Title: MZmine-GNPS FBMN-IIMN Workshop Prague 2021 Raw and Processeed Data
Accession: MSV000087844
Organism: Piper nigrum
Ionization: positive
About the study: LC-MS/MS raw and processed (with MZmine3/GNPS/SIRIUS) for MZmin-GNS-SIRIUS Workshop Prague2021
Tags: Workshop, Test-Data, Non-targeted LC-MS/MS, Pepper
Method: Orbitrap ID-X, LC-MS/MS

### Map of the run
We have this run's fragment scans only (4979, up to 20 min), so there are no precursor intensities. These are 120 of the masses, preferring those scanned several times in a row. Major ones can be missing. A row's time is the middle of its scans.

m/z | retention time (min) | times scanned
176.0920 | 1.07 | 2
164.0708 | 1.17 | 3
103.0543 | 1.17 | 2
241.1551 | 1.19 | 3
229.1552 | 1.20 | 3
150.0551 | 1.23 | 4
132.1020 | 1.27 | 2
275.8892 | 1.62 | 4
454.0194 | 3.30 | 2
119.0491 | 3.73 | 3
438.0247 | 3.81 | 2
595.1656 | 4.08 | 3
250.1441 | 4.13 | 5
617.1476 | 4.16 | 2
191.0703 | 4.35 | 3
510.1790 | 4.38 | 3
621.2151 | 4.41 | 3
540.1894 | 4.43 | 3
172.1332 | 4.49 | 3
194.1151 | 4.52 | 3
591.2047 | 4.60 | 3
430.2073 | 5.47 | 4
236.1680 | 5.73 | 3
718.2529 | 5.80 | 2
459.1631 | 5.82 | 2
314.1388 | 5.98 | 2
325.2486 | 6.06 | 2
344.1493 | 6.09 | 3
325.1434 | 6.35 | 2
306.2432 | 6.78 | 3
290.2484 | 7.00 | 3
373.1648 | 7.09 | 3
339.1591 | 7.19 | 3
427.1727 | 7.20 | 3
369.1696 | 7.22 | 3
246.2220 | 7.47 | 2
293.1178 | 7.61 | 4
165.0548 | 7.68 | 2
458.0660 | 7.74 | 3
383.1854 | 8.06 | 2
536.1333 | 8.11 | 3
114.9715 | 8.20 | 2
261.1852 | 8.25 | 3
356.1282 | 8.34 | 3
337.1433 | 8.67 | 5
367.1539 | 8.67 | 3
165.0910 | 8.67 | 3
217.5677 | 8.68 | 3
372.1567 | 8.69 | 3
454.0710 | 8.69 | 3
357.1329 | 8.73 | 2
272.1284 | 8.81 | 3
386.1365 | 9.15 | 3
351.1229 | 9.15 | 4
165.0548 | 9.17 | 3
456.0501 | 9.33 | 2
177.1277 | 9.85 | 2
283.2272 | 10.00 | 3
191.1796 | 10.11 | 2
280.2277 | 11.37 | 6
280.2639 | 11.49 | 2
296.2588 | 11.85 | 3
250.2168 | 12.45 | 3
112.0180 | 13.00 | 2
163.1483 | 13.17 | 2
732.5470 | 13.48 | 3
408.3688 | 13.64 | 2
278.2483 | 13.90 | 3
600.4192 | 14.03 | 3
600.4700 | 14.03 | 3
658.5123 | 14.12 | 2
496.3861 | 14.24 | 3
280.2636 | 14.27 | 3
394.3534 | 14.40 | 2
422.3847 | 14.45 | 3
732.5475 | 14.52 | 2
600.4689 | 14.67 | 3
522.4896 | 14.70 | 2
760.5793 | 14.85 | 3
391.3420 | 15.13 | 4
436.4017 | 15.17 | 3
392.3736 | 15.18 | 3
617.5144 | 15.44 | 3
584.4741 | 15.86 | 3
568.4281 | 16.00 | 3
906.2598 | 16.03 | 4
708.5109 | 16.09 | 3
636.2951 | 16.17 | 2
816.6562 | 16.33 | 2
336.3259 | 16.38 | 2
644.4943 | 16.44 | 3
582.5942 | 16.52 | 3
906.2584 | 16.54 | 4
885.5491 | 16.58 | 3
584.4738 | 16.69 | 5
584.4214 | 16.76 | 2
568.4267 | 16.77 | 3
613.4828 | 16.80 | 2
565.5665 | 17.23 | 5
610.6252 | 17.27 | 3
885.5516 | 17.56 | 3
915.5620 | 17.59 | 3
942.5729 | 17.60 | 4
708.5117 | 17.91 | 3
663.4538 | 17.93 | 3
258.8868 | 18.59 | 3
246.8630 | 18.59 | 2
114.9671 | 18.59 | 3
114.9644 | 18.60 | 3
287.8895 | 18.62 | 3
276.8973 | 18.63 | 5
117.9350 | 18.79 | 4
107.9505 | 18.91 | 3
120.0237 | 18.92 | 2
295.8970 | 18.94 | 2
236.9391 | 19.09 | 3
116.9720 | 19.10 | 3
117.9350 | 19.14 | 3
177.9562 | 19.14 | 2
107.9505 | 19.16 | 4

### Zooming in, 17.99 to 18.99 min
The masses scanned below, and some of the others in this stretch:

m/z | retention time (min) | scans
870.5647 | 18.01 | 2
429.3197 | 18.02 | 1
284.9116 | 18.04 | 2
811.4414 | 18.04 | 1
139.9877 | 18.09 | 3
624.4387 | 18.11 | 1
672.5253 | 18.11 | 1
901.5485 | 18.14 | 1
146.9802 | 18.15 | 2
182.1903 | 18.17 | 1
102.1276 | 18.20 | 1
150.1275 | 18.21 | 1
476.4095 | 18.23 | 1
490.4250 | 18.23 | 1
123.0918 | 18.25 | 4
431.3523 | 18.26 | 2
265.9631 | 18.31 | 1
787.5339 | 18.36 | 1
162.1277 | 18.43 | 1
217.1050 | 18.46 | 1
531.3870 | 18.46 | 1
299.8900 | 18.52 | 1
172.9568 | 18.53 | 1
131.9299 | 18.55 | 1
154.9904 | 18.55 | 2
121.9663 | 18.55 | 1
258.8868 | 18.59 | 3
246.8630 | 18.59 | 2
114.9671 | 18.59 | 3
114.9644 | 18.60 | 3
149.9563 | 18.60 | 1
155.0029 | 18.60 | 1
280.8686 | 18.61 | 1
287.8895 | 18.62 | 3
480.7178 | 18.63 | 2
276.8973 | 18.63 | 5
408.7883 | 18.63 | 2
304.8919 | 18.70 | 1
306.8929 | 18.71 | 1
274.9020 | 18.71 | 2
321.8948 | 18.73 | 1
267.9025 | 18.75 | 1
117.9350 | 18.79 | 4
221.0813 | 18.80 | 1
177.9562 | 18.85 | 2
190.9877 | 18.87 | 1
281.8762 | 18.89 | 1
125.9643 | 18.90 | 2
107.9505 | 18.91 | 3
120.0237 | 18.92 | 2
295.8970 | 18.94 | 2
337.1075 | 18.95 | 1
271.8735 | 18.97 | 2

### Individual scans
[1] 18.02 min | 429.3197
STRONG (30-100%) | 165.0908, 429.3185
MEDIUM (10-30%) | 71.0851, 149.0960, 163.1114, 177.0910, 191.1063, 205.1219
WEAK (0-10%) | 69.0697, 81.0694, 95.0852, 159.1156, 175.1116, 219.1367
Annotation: Fragments with one fitting formula: 165.0908 C10H13O2+, 163.1114 C11H15O+, 149.0960 C10H13O+, 95.0852 C7H11+, 71.0851 C5H11+. Candidate ion formulas, none certain: C24H45O6+, score 0.24. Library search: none.

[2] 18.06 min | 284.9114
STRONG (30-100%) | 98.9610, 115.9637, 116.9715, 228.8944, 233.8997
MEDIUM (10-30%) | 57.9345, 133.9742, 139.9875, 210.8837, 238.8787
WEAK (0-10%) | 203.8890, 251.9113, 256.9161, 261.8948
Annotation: Likely inorganic or metal-containing ion. Confidence 0.80.

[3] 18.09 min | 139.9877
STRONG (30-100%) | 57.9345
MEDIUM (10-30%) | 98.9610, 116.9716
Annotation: Likely inorganic or metal-containing ion. Confidence 0.80.

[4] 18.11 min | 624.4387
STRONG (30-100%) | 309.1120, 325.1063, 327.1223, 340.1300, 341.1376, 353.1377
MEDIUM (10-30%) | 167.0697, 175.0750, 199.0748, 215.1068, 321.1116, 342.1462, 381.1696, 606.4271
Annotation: Formula C35H62NO6P ([M+H]+), rings plus double bonds: 6. No structure assigned.
Peak assignments: 167.0697 C9H11O3+ | 175.0750 C11H11O2+ | 199.0748 C13H11O2+ | 215.1068 C14H15O2+ | 340.1300 C16H23NO5P+ | 342.1462 C16H25NO5P+ | 353.1377 C17H24NO5P+• | 381.1696 C19H28NO5P+• | 606.4271 C35H61NO5P+ (H2O lost)

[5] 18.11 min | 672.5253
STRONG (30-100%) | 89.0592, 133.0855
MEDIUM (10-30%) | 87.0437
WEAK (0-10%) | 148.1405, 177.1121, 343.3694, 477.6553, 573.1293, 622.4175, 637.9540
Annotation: Likely formula C34H70O11 ([M+NH4]+, ion C34H74NO11+). Confidence 0.89. Class: Organooxygen compounds.
Peak assignments: 87.0437 C4H7O2+ | 89.0592 C4H9O2+ | 133.0855 C6H13O3+ | 177.1121 C8H17O4+
Possible structures for C34H70O11 [M+NH4]+ (probability): CCCCCCCCCCCCCCOCCOCCOCCOCCOCCOCCOCCOCCOCCOCCO: 28% | CCCCCCCCCCCCC(C)OCCOCCOCCOCCOCCOCCOCCOCCOCCOCCO (in silico): 5% | something else: 67%

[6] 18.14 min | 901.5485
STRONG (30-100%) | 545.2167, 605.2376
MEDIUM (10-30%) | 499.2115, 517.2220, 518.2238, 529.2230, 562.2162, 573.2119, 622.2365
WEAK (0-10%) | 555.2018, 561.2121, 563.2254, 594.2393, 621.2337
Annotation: Likely formula C55H72N4O7 ([M+H]+, ion C55H73N4O7+). Confidence 0.84.
Peak assignments: 529.2230 C33H29N4O3+ | 545.2167 C33H29N4O4+ | 561.2121 C33H29N4O5+ | 563.2254 C33H31N4O5+ | 573.2119 C34H29N4O5+ | 605.2376 C35H33N4O6+ | 621.2337 C35H33N4O7+

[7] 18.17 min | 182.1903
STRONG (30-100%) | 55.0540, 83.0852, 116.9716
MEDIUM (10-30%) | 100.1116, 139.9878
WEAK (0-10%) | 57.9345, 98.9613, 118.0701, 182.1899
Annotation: Ion formula C12H24N+; adduct and structure open. Confidence 1.00. Class: Organonitrogen compounds.
Peak assignments: 55.0540 C4H7+ (C8H17N lost) | 83.0852 C6H11+ (C6H13N lost) | 100.1116 C6H14N+ (C6H10 lost) | 182.1899 C12H24N+ precursor

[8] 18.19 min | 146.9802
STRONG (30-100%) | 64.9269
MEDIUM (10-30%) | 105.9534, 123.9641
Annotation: Likely inorganic or metal-containing ion. Confidence 0.80.

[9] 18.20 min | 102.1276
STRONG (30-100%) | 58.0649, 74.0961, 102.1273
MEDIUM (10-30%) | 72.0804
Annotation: Likely Triethylamine, CCN(CC)CC (C6H15N, [M+H]+). Confidence 0.77. Class: Organonitrogen compounds.
Peak assignments: 58.0649 C3H8N+ (C3H8 lost) | 72.0804 C4H10N+ (C2H6 lost) | 74.0961 C4H12N+ (C2H4 lost) | 102.1273 C6H16N+ precursor
Possible structures for C6H15N [M+H]+ (probability): Triethylamine, CCN(CC)CC: 77% | something else: 23%

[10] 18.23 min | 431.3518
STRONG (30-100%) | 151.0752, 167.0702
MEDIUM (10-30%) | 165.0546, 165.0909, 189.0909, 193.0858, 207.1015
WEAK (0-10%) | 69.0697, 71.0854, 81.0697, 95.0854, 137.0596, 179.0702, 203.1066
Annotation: Ion formula C28H47O3+; adduct and structure open. Confidence 0.99. Class: Prenol lipids.
Peak assignments: 69.0697 C5H9+ | 71.0854 C5H11+ | 81.0697 C6H9+ | 95.0854 C7H11+ | 137.0596 C8H9O2+ | 151.0752 C9H11O2+ | 165.0546 C9H9O3+ | 165.0909 C10H13O2+ | 167.0702 C9H11O3+ | 179.0702 C10H11O3+ | 189.0909 C12H13O2+ | 193.0858 C11H13O3+ | 203.1066 C13H15O2+ | 207.1015 C12H15O3+

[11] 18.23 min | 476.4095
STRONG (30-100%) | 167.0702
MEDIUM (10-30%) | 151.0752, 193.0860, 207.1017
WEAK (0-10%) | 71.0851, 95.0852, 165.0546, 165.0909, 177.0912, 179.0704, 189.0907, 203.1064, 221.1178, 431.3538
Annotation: Best ion formula, uncertain: C30H54NO3+. The call may need more than this one scan. Confidence 0.62.
Peak assignments: 71.0851 C5H11+ | 95.0852 C7H11+ | 151.0752 C9H11O2+ | 165.0546 C9H9O3+ | 165.0909 C10H13O2+ | 167.0702 C9H11O3+ | 177.0912 C11H13O2+ | 179.0704 C10H11O3+ | 189.0907 C12H13O2+ | 193.0860 C11H13O3+ | 203.1064 C13H15O2+ | 207.1017 C12H15O3+

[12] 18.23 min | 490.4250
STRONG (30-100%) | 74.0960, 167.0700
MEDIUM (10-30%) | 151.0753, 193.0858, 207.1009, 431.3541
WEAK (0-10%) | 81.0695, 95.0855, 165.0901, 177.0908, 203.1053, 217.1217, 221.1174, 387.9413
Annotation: The ion is best explained as C31H56NO3+.
Peak assignments: 74.0960 C4H12N+ | 81.0695 C6H9+ | 95.0855 C7H11+ | 151.0753 C9H11O2+ | 165.0901 C10H13O2+ | 167.0700 C9H11O3+ | 177.0908 C11H13O2+ | 193.0858 C11H13O3+ | 203.1053 C13H15O2+ | 207.1009 C12H15O3+ | 217.1217 C14H17O2+ | 221.1174 C13H17O3+

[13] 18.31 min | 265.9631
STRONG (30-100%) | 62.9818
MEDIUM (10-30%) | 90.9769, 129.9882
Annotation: Likely inorganic or metal-containing ion. Confidence 0.80.

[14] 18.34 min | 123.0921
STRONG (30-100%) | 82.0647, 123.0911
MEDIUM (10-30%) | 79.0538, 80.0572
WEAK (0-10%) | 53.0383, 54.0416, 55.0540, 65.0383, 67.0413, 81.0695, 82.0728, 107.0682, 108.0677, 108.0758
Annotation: Fragments with one fitting formula: 82.0647 C5H8N+, 81.0695 C6H9+, 79.0538 C6H7+, 65.0383 C5H5+, 55.0540 C4H7+, 53.0383 C4H5+. No formula scored well. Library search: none.

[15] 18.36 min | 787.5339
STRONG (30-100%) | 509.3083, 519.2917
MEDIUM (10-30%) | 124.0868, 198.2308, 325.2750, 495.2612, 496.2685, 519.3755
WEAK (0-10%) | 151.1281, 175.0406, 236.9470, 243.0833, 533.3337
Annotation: Best ion formula, uncertain: C44H76NaO10+. Confidence 0.72.
Peak assignments: 243.0833 C9H16NaO6+

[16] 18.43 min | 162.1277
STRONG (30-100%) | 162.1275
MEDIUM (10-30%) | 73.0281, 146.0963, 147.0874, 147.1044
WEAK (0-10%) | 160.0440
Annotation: Likely formula C11H15N ([M+H]+, ion C11H16N+). Confidence 0.76.
Peak assignments: 146.0963 C10H12N+ (CH4 lost) | 147.1044 C10H13N+• | 162.1275 C11H16N+ precursor
Possible structures for C11H15N [M+H]+ (probability): 2,5-dimethyl-5,6,7,8-tetrahydroquinoline, Cc1ccc2c(n1)CCCC2C: 8% | N,N-dimethyl-4-[(E)-prop-1-enyl]aniline, CC=Cc1ccc(N(C)C)cc1: 5% | 5,7,7-trimethyl-5,6-dihydrocyclopenta[b]pyridine, CC1CC(C)(C)c2ncccc21: 5% | something else: 82%

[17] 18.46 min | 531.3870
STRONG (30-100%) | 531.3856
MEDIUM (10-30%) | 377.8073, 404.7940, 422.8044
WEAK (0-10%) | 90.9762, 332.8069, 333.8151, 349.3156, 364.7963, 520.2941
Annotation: Ion formula C27H56NaO8+; adduct and structure open. This ion alone may not settle the call.

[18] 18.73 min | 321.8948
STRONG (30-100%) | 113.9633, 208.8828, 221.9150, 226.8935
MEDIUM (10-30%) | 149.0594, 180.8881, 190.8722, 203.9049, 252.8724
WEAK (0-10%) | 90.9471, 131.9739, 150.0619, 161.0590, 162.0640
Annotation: Likely inorganic or metal-containing ion. Confidence 0.80.

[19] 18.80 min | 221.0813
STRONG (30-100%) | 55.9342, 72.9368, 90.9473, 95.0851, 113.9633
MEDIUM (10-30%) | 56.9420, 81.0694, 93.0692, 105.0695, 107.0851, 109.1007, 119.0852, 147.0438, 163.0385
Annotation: Ion formula C12H13O4+; adduct and structure open.

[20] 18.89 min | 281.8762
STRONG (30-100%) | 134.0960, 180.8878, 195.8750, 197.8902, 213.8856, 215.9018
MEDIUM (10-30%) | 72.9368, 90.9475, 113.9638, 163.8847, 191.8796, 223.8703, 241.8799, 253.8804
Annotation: Best ion formula, uncertain: C6H6Br2NO2+. Much of the strong signal is not assigned to this ion.

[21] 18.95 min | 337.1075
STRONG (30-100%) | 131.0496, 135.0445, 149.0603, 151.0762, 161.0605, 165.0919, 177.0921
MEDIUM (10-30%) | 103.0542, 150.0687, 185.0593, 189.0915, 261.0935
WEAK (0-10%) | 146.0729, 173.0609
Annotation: Fragments with one fitting formula: 103.0542 C8H7+. No formula scored well. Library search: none.

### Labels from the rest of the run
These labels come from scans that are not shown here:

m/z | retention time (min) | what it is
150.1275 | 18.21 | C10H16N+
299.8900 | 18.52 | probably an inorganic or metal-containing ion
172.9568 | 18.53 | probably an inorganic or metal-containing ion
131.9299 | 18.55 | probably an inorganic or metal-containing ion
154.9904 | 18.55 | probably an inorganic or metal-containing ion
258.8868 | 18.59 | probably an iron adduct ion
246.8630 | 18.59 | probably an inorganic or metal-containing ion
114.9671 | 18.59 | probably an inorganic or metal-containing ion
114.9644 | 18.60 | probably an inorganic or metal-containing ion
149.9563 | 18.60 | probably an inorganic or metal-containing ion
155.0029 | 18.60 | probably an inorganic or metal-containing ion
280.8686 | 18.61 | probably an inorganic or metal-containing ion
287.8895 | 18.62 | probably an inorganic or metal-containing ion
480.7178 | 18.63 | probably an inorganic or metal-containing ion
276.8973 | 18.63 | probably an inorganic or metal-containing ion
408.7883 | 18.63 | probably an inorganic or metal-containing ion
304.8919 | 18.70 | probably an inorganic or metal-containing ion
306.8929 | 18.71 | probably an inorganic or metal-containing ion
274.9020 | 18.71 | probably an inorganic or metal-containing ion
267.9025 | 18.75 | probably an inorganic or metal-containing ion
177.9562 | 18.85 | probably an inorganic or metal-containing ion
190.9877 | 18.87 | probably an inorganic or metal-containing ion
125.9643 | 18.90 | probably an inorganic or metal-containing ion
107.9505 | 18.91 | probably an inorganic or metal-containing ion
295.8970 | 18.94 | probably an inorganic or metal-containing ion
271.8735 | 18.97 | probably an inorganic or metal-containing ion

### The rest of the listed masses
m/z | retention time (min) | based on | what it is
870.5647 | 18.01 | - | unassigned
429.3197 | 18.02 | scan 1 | unassigned
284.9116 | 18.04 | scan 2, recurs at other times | probably an inorganic or metal-containing ion (perhaps background, or a peak's tail)
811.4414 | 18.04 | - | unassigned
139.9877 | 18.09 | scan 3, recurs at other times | probably an inorganic or metal-containing ion (perhaps background, or a peak's tail)
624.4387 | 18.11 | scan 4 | probably C35H62NO6P [M+H]+
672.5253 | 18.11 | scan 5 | probably C34H70O11 [M+NH4]+
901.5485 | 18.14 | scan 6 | probably C55H72N4O7 [M+H]+
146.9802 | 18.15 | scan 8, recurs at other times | probably an inorganic or metal-containing ion (perhaps background, or a peak's tail)
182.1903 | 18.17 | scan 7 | C12H24N+
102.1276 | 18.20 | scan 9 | likely Triethylamine, C6H15N [M+H]+, usually a lab contaminant
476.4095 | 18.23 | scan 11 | tentatively C30H54NO3+
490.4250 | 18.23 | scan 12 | C31H56NO3+
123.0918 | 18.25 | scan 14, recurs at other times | unassigned (perhaps background, or a peak's tail)
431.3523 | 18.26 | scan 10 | C28H47O3+
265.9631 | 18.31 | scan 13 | probably an inorganic or metal-containing ion
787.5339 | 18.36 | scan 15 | tentatively C44H76NaO10+
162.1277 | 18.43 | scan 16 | probably C11H15N [M+H]+
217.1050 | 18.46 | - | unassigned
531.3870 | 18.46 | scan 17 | probably C27H56NaO8+
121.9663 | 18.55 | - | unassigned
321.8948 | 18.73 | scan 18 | probably an inorganic or metal-containing ion
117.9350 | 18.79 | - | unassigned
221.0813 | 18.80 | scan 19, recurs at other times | probably C12H13O4+ (perhaps background, or a peak's tail)
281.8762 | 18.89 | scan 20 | tentatively C6H6Br2NO2+ (the spectrum may be mixed)
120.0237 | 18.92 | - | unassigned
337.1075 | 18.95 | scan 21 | unassigned